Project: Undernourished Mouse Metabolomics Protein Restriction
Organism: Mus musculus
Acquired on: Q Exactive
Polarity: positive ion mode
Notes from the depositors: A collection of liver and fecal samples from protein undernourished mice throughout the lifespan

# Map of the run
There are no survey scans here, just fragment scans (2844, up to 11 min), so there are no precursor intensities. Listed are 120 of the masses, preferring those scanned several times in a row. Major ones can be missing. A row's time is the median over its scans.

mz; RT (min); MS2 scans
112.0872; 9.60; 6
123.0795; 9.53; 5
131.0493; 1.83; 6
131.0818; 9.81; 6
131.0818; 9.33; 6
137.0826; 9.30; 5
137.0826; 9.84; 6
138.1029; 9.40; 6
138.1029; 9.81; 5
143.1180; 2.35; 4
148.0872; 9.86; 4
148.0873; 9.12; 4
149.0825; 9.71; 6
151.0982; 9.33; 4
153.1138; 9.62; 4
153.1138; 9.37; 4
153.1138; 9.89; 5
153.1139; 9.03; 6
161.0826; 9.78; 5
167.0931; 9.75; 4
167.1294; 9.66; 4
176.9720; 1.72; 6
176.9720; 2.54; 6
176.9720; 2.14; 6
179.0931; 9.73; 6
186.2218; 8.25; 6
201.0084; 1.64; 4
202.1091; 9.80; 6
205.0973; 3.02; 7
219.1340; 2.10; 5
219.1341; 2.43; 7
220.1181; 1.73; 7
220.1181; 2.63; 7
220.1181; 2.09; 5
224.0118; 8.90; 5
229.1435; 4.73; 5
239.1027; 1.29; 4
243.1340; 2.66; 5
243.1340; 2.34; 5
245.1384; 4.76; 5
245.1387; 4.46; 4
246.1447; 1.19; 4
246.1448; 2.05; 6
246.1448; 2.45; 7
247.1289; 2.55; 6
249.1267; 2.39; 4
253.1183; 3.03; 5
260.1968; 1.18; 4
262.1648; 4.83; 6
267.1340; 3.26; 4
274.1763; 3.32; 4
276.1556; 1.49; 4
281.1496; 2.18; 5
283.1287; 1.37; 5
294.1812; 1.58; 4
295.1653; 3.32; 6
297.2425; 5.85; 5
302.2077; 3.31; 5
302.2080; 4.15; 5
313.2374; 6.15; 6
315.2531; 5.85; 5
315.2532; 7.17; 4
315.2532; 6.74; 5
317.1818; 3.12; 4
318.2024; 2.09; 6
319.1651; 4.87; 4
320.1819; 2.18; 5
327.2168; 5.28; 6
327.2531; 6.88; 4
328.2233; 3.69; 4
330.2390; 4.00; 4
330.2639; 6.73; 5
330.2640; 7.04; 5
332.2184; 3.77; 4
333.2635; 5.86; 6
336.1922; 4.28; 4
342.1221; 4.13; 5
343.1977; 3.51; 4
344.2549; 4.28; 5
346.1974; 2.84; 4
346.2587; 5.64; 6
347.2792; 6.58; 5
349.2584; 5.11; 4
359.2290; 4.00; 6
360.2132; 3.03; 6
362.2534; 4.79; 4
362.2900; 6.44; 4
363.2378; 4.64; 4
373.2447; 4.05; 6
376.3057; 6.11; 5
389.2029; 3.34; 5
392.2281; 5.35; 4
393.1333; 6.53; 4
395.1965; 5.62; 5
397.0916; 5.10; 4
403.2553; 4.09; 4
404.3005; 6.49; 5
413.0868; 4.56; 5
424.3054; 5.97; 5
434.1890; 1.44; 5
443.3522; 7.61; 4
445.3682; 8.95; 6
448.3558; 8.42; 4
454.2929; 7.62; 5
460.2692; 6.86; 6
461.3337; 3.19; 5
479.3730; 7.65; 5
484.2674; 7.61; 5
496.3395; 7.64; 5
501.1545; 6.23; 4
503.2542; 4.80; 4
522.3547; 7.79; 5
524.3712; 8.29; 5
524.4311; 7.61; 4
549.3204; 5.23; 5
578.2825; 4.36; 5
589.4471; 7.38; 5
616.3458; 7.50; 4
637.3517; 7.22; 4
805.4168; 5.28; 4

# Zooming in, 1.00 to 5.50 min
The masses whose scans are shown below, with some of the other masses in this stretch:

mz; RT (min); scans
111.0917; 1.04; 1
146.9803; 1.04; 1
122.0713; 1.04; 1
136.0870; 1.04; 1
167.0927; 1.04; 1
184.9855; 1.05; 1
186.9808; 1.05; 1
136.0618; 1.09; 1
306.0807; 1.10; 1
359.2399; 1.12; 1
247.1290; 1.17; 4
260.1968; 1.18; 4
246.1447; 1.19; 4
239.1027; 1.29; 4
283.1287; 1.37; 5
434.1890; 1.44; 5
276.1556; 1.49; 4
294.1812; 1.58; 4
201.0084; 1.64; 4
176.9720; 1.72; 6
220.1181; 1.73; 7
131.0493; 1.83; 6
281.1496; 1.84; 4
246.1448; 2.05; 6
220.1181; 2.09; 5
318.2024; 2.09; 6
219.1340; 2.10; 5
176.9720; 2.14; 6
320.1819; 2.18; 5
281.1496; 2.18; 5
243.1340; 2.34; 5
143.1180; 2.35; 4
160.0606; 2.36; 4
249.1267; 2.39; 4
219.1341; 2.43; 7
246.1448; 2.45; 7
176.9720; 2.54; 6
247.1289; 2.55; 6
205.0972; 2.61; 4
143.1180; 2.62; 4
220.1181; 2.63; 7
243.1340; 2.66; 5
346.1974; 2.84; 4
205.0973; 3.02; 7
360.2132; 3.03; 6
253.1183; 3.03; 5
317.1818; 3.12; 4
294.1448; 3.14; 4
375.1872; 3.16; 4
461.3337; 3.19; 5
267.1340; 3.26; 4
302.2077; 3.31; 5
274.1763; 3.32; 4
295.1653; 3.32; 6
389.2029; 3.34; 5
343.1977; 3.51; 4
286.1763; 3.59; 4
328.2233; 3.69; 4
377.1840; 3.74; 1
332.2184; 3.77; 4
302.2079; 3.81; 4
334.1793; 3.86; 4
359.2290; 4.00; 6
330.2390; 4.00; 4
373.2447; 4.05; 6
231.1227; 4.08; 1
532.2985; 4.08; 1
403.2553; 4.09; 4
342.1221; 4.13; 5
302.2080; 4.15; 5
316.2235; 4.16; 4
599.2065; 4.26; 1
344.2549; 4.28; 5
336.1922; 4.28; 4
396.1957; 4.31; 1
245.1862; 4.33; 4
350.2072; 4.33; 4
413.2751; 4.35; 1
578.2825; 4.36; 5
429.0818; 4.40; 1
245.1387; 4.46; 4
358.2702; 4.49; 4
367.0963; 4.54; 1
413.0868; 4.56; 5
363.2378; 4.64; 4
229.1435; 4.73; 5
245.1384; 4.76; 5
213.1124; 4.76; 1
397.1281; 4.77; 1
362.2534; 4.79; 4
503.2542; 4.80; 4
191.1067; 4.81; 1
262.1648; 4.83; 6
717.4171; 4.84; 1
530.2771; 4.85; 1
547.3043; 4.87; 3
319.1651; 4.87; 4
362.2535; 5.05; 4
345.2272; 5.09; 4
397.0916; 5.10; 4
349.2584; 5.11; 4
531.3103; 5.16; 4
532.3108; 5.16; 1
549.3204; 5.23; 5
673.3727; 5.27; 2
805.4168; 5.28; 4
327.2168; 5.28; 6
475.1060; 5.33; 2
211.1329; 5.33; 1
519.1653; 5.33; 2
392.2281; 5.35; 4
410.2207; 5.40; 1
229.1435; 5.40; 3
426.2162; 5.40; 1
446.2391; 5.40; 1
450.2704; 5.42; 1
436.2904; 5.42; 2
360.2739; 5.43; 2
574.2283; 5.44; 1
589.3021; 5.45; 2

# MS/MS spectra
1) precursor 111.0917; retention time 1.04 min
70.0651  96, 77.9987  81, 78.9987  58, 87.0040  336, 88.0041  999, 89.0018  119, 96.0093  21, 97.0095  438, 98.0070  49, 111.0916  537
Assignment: Ion formula C6H11N2+; adduct and structure open. This scan alone may not settle the call. Some main peaks are unassigned, so the spectrum may be mixed.

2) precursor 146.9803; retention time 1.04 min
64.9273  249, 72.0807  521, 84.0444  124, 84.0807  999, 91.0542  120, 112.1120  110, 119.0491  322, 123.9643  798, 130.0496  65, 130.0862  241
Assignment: Likely inorganic or metal-containing ion. This scan alone may not settle the call.

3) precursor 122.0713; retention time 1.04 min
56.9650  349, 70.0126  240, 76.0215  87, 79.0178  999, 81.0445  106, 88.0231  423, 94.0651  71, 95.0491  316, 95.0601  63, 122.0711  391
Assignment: Ion formula C6H8N3+; adduct and structure open. This scan alone may not settle the call.

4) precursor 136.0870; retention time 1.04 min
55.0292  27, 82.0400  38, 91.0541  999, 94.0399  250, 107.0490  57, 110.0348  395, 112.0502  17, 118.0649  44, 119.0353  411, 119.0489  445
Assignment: Ion formula C7H10N3+; adduct and structure open. This scan alone may not settle the call.

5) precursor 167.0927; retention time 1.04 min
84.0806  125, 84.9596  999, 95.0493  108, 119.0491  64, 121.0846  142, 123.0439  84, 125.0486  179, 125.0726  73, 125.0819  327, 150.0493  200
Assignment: Ion formula probably C7H11N4O+. This scan alone may not settle the call.

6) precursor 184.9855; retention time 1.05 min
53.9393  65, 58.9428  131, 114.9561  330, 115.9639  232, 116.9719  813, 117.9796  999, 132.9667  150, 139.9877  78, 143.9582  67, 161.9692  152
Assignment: Likely inorganic or metal-containing ion.

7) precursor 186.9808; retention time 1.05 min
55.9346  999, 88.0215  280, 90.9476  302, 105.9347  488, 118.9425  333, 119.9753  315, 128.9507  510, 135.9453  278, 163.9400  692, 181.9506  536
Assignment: Likely inorganic or metal-containing ion.

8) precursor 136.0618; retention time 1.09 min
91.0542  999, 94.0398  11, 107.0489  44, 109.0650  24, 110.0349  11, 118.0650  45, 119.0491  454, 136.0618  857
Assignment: Ion formula C5H6N5+; adduct and structure open. Some main peaks are unassigned, so the spectrum may be mixed.

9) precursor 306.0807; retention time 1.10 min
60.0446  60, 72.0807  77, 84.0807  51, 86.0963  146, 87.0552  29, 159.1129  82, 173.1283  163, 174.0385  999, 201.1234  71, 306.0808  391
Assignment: Losses from the precursor: C5H8O4 to 174.0385. Small ions: 86.0963 C5H12N+, 84.0807 C5H10N+, 72.0807 C4H10N+, 60.0446 C2H6NO+. No confident formula. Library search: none.

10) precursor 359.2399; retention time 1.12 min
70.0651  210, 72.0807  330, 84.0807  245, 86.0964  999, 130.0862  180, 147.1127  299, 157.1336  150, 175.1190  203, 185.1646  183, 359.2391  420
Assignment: Likely formula C15H30N6O4 ([M+H]+, ion C15H31N6O4+).
Ranked candidates for C15H30N6O4 [M+H]+: leucylalanylarginine, CC(C)CC(N)C(=O)NC(C)C(=O)NC(CCCN=C(N)N)C(=O)O (6%) | alanylleucylarginine, CC(C)CC(NC(=O)C(C)N)C(=O)NC(CCCN=C(N)N)C(=O)O (5%) | not listed (89%)
Peaks: 70.0651 C4H8N+ | 72.0807 C4H10N+ | 84.0807 C5H10N+ | 86.0964 C5H12N+ | 130.0862 C6H12NO2+ | 147.1127 C6H15N2O2+ | 157.1336 C8H17N2O+ | 175.1190 C6H15N4O2+ | 185.1646 C10H21N2O+ | 359.2391 precursor

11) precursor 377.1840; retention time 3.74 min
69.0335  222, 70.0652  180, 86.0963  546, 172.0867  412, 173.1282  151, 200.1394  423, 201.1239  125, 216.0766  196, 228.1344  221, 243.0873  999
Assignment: Small ions: 173.1282 C8H17N2O2+, 172.0867 C10H10N3+, 86.0963 C5H12N+, 70.0652 C4H8N+, 69.0335 C4H5O+. Commonly read as 86.0963 (leucine or isoleucine immonium), 70.0652 (proline immonium), though other structures fit. No confident formula. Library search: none.

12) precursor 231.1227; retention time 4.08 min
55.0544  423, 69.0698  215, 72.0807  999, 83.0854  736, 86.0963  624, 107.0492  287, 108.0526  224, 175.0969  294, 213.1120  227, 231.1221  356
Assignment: Losses from the precursor: H2O to 213.1120, C6H10O5 to 69.0698. Small ions: 86.0963 C5H12N+, 83.0854 C6H11+, 72.0807 C4H10N+, 69.0698 C5H9+, 55.0544 C4H7+. Commonly read as 86.0963 (leucine or isoleucine immonium), though other structures fit. No confident formula. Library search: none.

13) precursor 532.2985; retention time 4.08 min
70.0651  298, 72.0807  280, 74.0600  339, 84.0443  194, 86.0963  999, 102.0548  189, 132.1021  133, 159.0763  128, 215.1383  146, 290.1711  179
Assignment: Ion formula probably C23H42N5O9+.
Peaks: 70.0651 C4H8N+ | 72.0807 C4H10N+ | 74.0600 C3H8NO+ | 84.0443 C4H6NO+ | 86.0963 C5H12N+ | 102.0548 C4H8NO2+ | 132.1021 C6H14NO2+ | 159.0763 C6H11N2O3+ | 215.1383 C10H19N2O3+ | 290.1711 C12H24N3O5+

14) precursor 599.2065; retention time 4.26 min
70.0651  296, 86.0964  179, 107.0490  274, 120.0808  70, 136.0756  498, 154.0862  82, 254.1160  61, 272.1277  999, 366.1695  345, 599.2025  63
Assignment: Small ions: 154.0862 C8H12NO2+, 136.0756 C8H10NO+, 120.0808 C8H10N+, 107.0490 C7H7O+, 86.0964 C5H12N+, 70.0651 C4H8N+. Commonly read as 136.0756 (tyrosine immonium), 86.0964 (leucine or isoleucine immonium), 70.0651 (proline immonium), though other structures fit. No confident formula. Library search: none.

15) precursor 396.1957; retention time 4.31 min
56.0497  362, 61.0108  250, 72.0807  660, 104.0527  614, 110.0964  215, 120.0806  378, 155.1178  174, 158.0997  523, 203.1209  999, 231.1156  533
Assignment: [M+H]+ of C19H29N3O4S; a weak lead is Met-Val-Phe, CSCCC(N)C(=O)NC(C(=O)NC(Cc1ccccc1)C(=O)O)C(C)C or something close to it.
Peaks: 56.0497 C3H6N+ | 61.0108 C2H5S+ | 72.0807 C4H10N+ | 104.0527 C4H10NS+ | 110.0964 C7H12N+ | 120.0806 C8H10N+ | 155.1178 C8H15N2O+ | 158.0997 C8H16NS+ | 203.1209 C9H19N2OS+ | 231.1156 C10H19N2O2S+

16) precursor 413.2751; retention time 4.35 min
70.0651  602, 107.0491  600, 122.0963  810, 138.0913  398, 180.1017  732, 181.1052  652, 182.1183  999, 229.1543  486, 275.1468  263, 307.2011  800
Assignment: Ion formula probably C20H37N4O5+. This scan alone may not settle the call.
Peaks: 70.0651 C4H8N+ | 107.0491 C7H7O+ | 122.0963 C8H12N+ | 138.0913 C8H12NO+ | 180.1017 C10H14NO2+ | 182.1183 C10H16NO2+ | 229.1543 C11H21N2O3+ | 307.2011 C17H27N2O3+

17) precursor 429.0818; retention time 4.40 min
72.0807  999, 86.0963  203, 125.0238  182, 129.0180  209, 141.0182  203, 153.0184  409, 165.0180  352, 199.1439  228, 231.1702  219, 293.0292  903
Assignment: Small ions: 141.0182 C6H5O4+, 129.0180 C5H5O4+, 125.0238 C6H5O3+, 86.0963 C5H12N+, 72.0807 C4H10N+. Commonly read as 86.0963 (leucine or isoleucine immonium), though other structures fit. Candidate ion formulas, none certain: C13H23N2O10P2+, score 0.29; C13H21N2O12S+, score 0.14. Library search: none.

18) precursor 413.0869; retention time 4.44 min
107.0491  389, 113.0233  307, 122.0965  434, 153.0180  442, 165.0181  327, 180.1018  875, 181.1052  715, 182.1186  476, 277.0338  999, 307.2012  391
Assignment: Ion formula C21H17O9+; adduct and structure open. This scan alone may not settle the call. Some main peaks are unassigned, so the spectrum may be mixed.

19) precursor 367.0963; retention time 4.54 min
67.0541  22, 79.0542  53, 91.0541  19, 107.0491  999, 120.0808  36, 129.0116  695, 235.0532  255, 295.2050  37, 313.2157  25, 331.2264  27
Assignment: Ion formula probably C16H19N2O6S+. The call may need more than this one scan.
Peaks: 79.0542 C6H7+ | 107.0491 C7H7O+ | 129.0116 C4H5N2OS+ | 235.0532 C11H11N2O2S+

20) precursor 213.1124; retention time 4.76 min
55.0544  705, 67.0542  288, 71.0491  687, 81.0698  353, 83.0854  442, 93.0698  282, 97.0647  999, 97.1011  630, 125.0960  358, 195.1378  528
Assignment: Ion formula C11H17O4+; adduct and structure open.
Peaks: 55.0544 C4H7+ | 67.0542 C5H7+ | 71.0491 C4H7O+ | 81.0698 C6H9+ | 83.0854 C6H11+ | 93.0698 C7H9+ | 97.0647 C6H9O+ | 97.1011 C7H13+ | 125.0960 C8H13O+ loss of C3H4O3

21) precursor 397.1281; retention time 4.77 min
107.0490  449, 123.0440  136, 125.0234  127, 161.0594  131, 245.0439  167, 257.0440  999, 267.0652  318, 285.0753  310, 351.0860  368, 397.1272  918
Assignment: Likely formula C22H20O7 ([M+H]+, ion C22H21O7+).
Peaks: 107.0490 C7H7O+ | 123.0440 C7H7O2+ | 125.0234 C6H5O3+ | 161.0594 C10H9O2+ | 245.0439 C13H9O5+ | 257.0440 C14H9O5+ | 267.0652 C16H11O4+ | 285.0753 C16H13O5+ | 351.0860 C20H15O6+ loss of C2H6O | 397.1272 precursor

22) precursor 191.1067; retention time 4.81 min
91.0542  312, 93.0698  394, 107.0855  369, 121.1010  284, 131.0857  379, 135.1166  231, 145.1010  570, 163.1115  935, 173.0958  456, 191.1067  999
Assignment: Ion formula C12H15O2+; adduct and structure open.
Peaks: 91.0542 C7H7+ | 93.0698 C7H9+ loss of C5H6O2 | 107.0855 C8H11+ loss of C4H4O2 | 121.1010 C9H13+ loss of C3H2O2 | 131.0857 C10H11+ loss of C2H4O2 | 135.1166 C10H15+ loss of C2O2 | 145.1010 C11H13+ loss of CH2O2 | 163.1115 C11H15O+ loss of CO | 173.0958 C12H13O+ loss of H2O | 191.1067 precursor

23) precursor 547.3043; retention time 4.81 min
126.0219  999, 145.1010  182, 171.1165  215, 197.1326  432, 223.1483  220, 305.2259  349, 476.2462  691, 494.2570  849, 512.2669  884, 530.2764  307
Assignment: Likely formula C26H43NO8S ([M+NH4]+, ion C26H47N2O8S+).
Ranked candidates for C26H43NO8S [M+NH4]+: CC(C=CC(=O)NCCS(=O)(=O)O)C1CCC2C3C(O)C(O)C4CC(O)CCC4(C)C3CC(O)C12C (20%) | CC(CC(O)C(=O)NCCS(=O)(=O)O)C1CCC2C3C(=O)CC4CC(O)CCC4(C)C3CC(O)C12C (in silico) (5%) | not listed (75%)
Peaks: 126.0219 C2H8NO3S+ | 145.1010 C11H13+ | 171.1165 C13H15+ | 197.1326 C15H17+ | 476.2462 C26H38NO5S+ | 494.2570 C26H40NO6S+ loss of 2 H2O + NH3 | 512.2669 C26H42NO7S+ loss of H2O + NH3 | 530.2764 C26H44NO8S+ loss of NH3

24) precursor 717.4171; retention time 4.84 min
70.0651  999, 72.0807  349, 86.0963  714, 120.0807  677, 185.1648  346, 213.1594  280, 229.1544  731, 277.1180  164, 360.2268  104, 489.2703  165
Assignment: Likely formula C36H56N6O9 ([M+H]+, ion C36H57N6O9+). Class: Polypeptides.
Peaks: 70.0651 C4H8N+ | 72.0807 C4H10N+ | 86.0963 C5H12N+ | 120.0807 C8H10N+ | 185.1648 C10H21N2O+ | 213.1594 C11H21N2O2+ | 229.1544 C11H21N2O3+ | 277.1180 C14H17N2O4+ | 489.2703 C25H37N4O6+

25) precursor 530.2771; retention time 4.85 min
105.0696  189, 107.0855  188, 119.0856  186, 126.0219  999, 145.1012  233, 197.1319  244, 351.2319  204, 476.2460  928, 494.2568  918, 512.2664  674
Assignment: Elutes with scan 23, and the two masses fit one molecule, C26H43NO8S, as [M+NH4]+ there and [M+H]+ here. That would make the ion C26H44NO8S+.
Ranked candidates for C26H43NO8S [M+H]+: CC(C=CC(=O)NCCS(=O)(=O)O)C1CCC2C3C(O)C(O)C4CC(O)CCC4(C)C3CC(O)C12C (10%) | not listed (90%)
Peaks: 105.0696 C8H9+ | 107.0855 C8H11+ | 119.0856 C9H11+ | 126.0219 C2H8NO3S+ | 145.1012 C11H13+ | 197.1319 C15H17+ | 351.2319 C24H31O2+ | 476.2460 C26H38NO5S+ loss of 3 H2O | 494.2568 C26H40NO6S+ loss of 2 H2O | 512.2664 C26H42NO7S+ loss of H2O

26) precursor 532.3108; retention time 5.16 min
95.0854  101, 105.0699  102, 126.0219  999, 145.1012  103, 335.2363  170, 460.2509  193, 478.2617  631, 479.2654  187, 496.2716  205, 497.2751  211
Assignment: Small ions: 145.1012 C11H13+, 105.0699 C8H9+, 95.0854 C7H11+. Candidate ion formulas, none certain: C30H46NO5S+, score 0.13. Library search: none.

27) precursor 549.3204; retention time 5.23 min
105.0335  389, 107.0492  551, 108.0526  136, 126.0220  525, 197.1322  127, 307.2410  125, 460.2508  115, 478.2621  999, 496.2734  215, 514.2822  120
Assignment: Likely formula C26H45NO8S ([M+NH4]+, ion C26H49N2O8S+).
Peaks: 105.0335 C7H5O+ | 107.0492 C7H7O+ | 126.0220 C2H8NO3S+ | 197.1322 C15H17+ | 460.2508 C26H38NO4S+ | 478.2621 C26H40NO5S+ | 496.2734 C26H42NO6S+ loss of 2 H2O + NH3 | 514.2822 C26H44NO7S+ loss of H2O + NH3

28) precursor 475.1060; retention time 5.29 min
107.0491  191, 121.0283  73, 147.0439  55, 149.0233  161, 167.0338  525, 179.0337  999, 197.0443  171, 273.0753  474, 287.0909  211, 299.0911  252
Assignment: Candidate ion formulas, none certain: C23H23O9S+, score 0.79; C23H25O7P2+, score 0.14. Assuming C23H23O9S+: fragment formulas: 299.0911 C17H15O5+, 287.0909 C16H15O5+, 273.0753 C15H13O5+, 197.0443 C9H9O5+, 179.0337 C9H7O4+, 167.0338 C8H7O4+, 149.0233 C8H5O3+, 147.0439 C9H7O2+, 121.0283 C7H5O2+, 107.0491 C7H7O+. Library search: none.

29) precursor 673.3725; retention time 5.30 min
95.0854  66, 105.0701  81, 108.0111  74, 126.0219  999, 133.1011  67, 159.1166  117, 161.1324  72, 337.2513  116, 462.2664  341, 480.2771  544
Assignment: Ion formula probably C33H57N2O10S+. Class: Steroids and steroid derivatives.
Peaks: 95.0854 C7H11+ | 105.0701 C8H9+ | 108.0111 C2H6NO2S+ | 126.0219 C2H8NO3S+ | 133.1011 C10H13+ | 159.1166 C12H15+ | 161.1324 C12H17+ | 462.2664 C26H40NO4S+ | 480.2771 C26H42NO5S+

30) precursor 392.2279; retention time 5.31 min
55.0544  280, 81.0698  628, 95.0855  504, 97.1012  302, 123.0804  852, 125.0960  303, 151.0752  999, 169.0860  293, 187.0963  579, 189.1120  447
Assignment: Likely formula C18H30O8 ([M+NH4]+, ion C18H34NO8+).
Ranked candidates for C18H30O8 [M+NH4]+: 9-(8-carboxyoctanoylperoxy)-9-oxononanoic acid, O=C(O)CCCCCCCC(=O)OOC(=O)CCCCCCCC(=O)O (15%) | not listed (85%)
Peaks: 55.0544 C4H7+ | 81.0698 C6H9+ | 95.0855 C7H11+ | 97.1012 C7H13+ | 123.0804 C8H11O+ | 125.0960 C8H13O+ | 151.0752 C9H11O2+ | 169.0860 C9H13O3+ | 187.0963 C9H15O4+ | 189.1120 C9H17O4+

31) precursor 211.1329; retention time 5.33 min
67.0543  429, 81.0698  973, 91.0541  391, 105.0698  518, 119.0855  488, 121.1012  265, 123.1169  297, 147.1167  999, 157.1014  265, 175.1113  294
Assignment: Tentatively the lipid FA 12:2;O2 (C12H20O4, [M+H-H2O]+).
Peaks: 67.0543 C5H7+ | 81.0698 C6H9+ | 91.0541 C7H7+ | 105.0698 C8H9+ | 119.0855 C9H11+ loss of C3H8O3 | 121.1012 C9H13+ loss of C3H6O3 | 123.1169 C9H15+ loss of C3H4O3 | 147.1167 C11H15+ loss of CH2O2 + H2O | 157.1014 C12H13+ loss of 3 H2O | 175.1113 C12H15O+ loss of 2 H2O

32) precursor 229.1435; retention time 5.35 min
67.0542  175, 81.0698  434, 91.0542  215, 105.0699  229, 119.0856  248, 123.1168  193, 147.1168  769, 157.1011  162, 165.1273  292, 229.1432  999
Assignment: Elutes with scan 31, and together they fit one molecule, C12H20O4, as [M+H-H2O]+ there and [M+H]+ here. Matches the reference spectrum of FA 12:2;O2: C12H20O4, ion [M+H]+. The places of the oxygens and of any double bond are not determined.
Peaks: 67.0542 C5H7+ | 81.0698 C6H9+ | 91.0542 C7H7+ | 105.0699 C8H9+ | 119.0856 C9H11+ | 123.1168 C9H15+ | 147.1168 C11H15+ | 157.1011 C12H13+ | 165.1273 C11H17O+ loss of CH2O2 + H2O | 229.1432 precursor

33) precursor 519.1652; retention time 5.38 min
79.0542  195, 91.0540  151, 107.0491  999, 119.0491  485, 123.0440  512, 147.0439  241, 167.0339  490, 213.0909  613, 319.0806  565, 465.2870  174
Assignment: Likely formula C29H26O9 ([M+H]+, ion C29H27O9+).
Peaks: 79.0542 C6H7+ | 91.0540 C7H7+ | 107.0491 C7H7O+ | 119.0491 C8H7O+ | 123.0440 C7H7O2+ | 147.0439 C9H7O2+ | 167.0339 C8H7O4+ | 213.0909 C14H13O2+ | 319.0806 C16H15O7+

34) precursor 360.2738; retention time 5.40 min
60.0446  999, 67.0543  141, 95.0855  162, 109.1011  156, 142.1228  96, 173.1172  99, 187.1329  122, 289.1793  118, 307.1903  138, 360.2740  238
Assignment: Ion formula probably C19H38NO5+. This scan alone may not settle the call.
Peaks: 60.0446 C2H6NO+ | 67.0543 C5H7+ | 95.0855 C7H11+ | 109.1011 C8H13+ | 142.1228 C8H16NO+ | 173.1172 C9H17O3+ | 187.1329 C10H19O3+ | 360.2740 precursor

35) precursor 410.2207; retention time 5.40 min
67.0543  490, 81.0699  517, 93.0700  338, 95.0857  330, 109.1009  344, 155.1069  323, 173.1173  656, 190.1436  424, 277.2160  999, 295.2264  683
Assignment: Ion formula C18H36NO7S+; adduct and structure open.
Peaks: 67.0543 C5H7+ | 81.0699 C6H9+ | 93.0700 C7H9+ | 95.0857 C7H11+ | 109.1009 C8H13+ | 155.1069 C9H15O2+ | 173.1173 C9H17O3+ | 190.1436 C9H20NO3+

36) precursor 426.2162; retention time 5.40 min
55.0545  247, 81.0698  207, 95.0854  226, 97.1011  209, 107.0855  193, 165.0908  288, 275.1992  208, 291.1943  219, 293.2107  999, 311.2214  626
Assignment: Small ions: 107.0855 C8H11+, 97.1011 C7H13+, 95.0854 C7H11+, 81.0698 C6H9+, 55.0545 C4H7+. No confident formula. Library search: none.

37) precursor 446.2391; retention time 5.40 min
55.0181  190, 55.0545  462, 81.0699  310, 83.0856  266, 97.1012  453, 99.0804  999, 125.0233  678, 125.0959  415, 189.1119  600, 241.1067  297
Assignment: Small ions: 125.0959 C8H13O+, 125.0233 C6H5O3+, 99.0804 C6H11O+, 97.1012 C7H13+, 83.0856 C6H11+, 81.0699 C6H9+, 55.0545 C4H7+, 55.0181 C3H3O+. No confident formula. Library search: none.

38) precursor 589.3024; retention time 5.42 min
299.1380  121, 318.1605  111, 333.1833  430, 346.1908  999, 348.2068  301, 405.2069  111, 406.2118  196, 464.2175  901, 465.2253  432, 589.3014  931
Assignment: Likely formula C33H40N4O6 ([M+H]+, ion C33H41N4O6+).
Ranked candidates for C33H40N4O6 [M+H]+: CC=C1C(=CC2=NC(=Cc3[nH]c(CC4NC(=O)C(CC)=C4C)c(C)c3CCC(=O)O)C(CCC(=O)O)=C2C)NC(=O)C1C (in silico) (10%) | not listed (90%)
Peaks: 299.1380 C17H19N2O3+ | 318.1605 C20H20N3O+ | 333.1833 C21H23N3O+• | 346.1908 C22H24N3O+ | 348.2068 C22H26N3O+ | 405.2069 C26H29O4+ | 406.2118 C24H28N3O3+ | 464.2175 C26H30N3O5+ | 589.3014 precursor

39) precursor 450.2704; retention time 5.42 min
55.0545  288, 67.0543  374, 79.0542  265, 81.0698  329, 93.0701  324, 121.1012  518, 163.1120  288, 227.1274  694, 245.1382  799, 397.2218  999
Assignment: Likely formula C21H36O9 ([M+NH4]+, ion C21H40NO9+).
Peaks: 55.0545 C4H7+ | 67.0543 C5H7+ | 79.0542 C6H7+ | 81.0698 C6H9+ | 93.0701 C7H9+ | 121.1012 C9H13+ | 163.1120 C11H15O+ | 227.1274 C12H19O4+ | 245.1382 C12H21O5+ | 397.2218 C21H33O7+ loss of 2 H2O + NH3

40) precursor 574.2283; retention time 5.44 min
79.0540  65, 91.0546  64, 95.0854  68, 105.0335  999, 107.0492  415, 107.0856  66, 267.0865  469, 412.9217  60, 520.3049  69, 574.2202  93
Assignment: Likely formula C29H32O11 ([M+NH4]+, ion C29H36NO11+).
Peaks: 79.0540 C6H7+ | 91.0546 C7H7+ | 95.0854 C7H11+ | 105.0335 C7H5O+ | 107.0492 C7H7O+ | 107.0856 C8H11+ | 267.0865 C13H15O6+

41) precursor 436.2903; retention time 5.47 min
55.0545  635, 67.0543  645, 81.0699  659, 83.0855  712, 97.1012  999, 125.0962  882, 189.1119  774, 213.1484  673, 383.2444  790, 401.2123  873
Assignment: Likely formula C21H38O8 ([M+NH4]+, ion C21H42NO8+).
Peaks: 55.0545 C4H7+ | 67.0543 C5H7+ | 81.0699 C6H9+ | 83.0855 C6H11+ | 97.1012 C7H13+ | 125.0962 C8H13O+ | 189.1119 C9H17O4+ | 213.1484 C12H21O3+

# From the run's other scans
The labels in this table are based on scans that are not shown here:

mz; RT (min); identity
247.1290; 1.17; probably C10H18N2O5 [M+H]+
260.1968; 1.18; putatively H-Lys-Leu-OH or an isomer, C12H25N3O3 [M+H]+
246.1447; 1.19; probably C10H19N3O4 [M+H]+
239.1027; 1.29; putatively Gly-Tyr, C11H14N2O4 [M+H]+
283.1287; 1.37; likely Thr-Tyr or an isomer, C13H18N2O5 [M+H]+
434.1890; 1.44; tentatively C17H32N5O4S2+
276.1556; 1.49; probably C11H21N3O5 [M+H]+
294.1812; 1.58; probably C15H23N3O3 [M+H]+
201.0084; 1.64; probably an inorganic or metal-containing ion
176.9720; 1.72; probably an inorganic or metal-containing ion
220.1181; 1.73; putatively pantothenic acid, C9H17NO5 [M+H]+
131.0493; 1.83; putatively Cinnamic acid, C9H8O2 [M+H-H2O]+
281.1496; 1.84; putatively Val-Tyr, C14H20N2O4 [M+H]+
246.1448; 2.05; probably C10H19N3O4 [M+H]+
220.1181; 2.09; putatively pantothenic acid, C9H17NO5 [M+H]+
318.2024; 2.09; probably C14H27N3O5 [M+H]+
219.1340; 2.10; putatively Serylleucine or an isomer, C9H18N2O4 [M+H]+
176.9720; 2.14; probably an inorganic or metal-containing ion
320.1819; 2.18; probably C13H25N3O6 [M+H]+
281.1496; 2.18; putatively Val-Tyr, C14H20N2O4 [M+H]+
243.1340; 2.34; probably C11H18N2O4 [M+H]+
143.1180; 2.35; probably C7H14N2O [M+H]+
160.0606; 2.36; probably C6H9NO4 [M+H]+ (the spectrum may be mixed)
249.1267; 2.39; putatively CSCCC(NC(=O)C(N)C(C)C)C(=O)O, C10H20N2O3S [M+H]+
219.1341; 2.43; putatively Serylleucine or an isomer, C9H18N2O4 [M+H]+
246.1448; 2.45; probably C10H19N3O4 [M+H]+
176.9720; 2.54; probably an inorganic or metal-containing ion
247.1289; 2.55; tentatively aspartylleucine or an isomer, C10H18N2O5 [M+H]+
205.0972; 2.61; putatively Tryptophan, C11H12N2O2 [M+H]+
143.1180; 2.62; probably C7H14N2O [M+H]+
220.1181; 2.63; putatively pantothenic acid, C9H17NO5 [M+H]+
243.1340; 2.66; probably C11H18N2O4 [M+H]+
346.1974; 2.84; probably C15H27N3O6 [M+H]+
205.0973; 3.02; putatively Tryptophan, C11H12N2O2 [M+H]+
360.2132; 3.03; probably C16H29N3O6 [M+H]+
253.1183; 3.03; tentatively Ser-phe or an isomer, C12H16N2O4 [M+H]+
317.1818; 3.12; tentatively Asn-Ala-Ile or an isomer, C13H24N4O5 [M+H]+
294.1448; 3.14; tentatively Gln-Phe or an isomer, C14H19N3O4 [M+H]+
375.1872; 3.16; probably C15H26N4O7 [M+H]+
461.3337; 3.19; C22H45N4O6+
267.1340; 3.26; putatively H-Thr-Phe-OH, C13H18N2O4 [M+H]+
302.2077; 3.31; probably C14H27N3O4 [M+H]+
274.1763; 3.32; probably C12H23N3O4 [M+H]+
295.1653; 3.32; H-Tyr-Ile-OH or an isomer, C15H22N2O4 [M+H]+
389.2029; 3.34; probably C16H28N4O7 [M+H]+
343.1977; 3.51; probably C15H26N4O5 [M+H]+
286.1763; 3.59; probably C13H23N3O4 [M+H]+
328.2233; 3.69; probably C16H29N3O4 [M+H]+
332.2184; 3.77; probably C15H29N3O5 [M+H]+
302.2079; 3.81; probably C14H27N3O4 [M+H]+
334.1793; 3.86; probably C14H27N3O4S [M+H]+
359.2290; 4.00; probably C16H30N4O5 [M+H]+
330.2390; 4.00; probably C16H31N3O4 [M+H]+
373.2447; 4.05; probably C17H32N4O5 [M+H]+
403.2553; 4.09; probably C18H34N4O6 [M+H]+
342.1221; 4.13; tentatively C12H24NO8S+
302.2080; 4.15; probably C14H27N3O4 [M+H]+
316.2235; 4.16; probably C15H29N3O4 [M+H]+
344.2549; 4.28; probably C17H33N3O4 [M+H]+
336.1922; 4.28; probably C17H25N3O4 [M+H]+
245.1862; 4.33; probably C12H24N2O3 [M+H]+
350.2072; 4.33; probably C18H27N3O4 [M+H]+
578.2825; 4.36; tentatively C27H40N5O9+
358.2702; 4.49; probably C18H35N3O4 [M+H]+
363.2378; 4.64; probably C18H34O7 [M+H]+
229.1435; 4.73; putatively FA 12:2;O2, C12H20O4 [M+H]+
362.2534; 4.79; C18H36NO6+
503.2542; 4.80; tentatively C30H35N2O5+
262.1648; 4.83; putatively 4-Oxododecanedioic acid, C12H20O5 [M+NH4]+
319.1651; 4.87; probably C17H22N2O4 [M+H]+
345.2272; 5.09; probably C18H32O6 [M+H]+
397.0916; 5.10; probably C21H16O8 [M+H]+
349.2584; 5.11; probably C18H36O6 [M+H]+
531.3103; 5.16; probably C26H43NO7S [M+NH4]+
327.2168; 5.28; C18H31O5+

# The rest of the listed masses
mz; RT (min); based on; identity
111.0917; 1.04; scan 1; probably C6H11N2+ (the spectrum may be mixed)
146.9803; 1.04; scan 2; probably an inorganic or metal-containing ion
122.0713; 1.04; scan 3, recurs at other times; probably C6H8N3+ (perhaps background, or a peak's tail)
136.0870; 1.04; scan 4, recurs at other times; probably C7H10N3+ (perhaps background, or a peak's tail)
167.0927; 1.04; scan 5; tentatively C7H11N4O+
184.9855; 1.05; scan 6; probably an inorganic or metal-containing ion
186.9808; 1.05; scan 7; probably an inorganic or metal-containing ion
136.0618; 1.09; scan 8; probably C5H6N5+ (the spectrum may be mixed)
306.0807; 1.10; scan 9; not assigned
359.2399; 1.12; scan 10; probably C15H30N6O4 [M+H]+
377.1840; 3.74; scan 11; not assigned
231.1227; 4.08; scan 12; not assigned
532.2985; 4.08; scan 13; tentatively C23H42N5O9+
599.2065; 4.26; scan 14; not assigned
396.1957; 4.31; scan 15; tentatively Met-Val-Phe or an isomer, C19H29N3O4S [M+H]+
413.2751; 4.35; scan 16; tentatively C20H37N4O5+
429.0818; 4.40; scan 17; not assigned
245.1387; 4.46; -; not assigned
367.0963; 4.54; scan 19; tentatively C16H19N2O6S+
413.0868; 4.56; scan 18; probably C21H17O9+ (the spectrum may be mixed)
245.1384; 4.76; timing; probably [M+H]+ of the molecule that gives 262.1648 (putatively 4-Oxododecanedioic acid)
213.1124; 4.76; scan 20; C11H17O4+
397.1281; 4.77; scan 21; probably C22H20O7 [M+H]+
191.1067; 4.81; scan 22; C12H15O2+
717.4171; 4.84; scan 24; probably C36H56N6O9 [M+H]+
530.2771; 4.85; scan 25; probably C26H43NO8S [M+H]+
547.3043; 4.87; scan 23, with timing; probably [M+NH4]+ of the molecule that gives 530.2771 (C26H43NO8S)
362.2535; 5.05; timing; probably [M+NH4]+ of the molecule that gives 345.2272 (C18H32O6)
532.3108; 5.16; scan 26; not assigned
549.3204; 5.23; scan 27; probably C26H45NO8S [M+NH4]+
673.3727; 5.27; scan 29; tentatively C33H57N2O10S+
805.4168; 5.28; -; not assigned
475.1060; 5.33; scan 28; not assigned
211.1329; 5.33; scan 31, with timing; probably [M+H-H2O]+ of the molecule that gives 229.1435 (putatively FA 12:2;O2)
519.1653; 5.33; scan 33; probably C29H26O9 [M+H]+
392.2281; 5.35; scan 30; probably C18H30O8 [M+NH4]+
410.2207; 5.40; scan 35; C18H36NO7S+
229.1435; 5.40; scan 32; putatively FA 12:2;O2, C12H20O4 [M+H]+
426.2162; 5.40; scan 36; not assigned
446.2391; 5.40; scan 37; not assigned
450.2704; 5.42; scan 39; probably C21H36O9 [M+NH4]+
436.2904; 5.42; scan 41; probably C21H38O8 [M+NH4]+
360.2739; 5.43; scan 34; tentatively C19H38NO5+
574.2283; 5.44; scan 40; probably C29H32O11 [M+NH4]+
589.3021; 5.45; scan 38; probably C33H40N4O6 [M+H]+

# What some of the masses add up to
- At 4.83 min, 2 masses probably come from one molecule, putatively 4-Oxododecanedioic acid (C12H20O5): 262.1648 [M+NH4]+ and 245.1384 [M+H]+.
- At 4.85 min, 2 masses probably come from one molecule, C26H43NO8S: 530.2771 [M+H]+ and 547.3043 [M+NH4]+.
- At 5.09 min, 2 masses probably come from one molecule, C18H32O6: 345.2272 [M+H]+ and 362.2535 [M+NH4]+.
- At 5.40 min, 2 masses probably come from one molecule, putatively FA 12:2;O2 (C12H20O4): 229.1435 [M+H]+ and 211.1329 [M+H-H2O]+.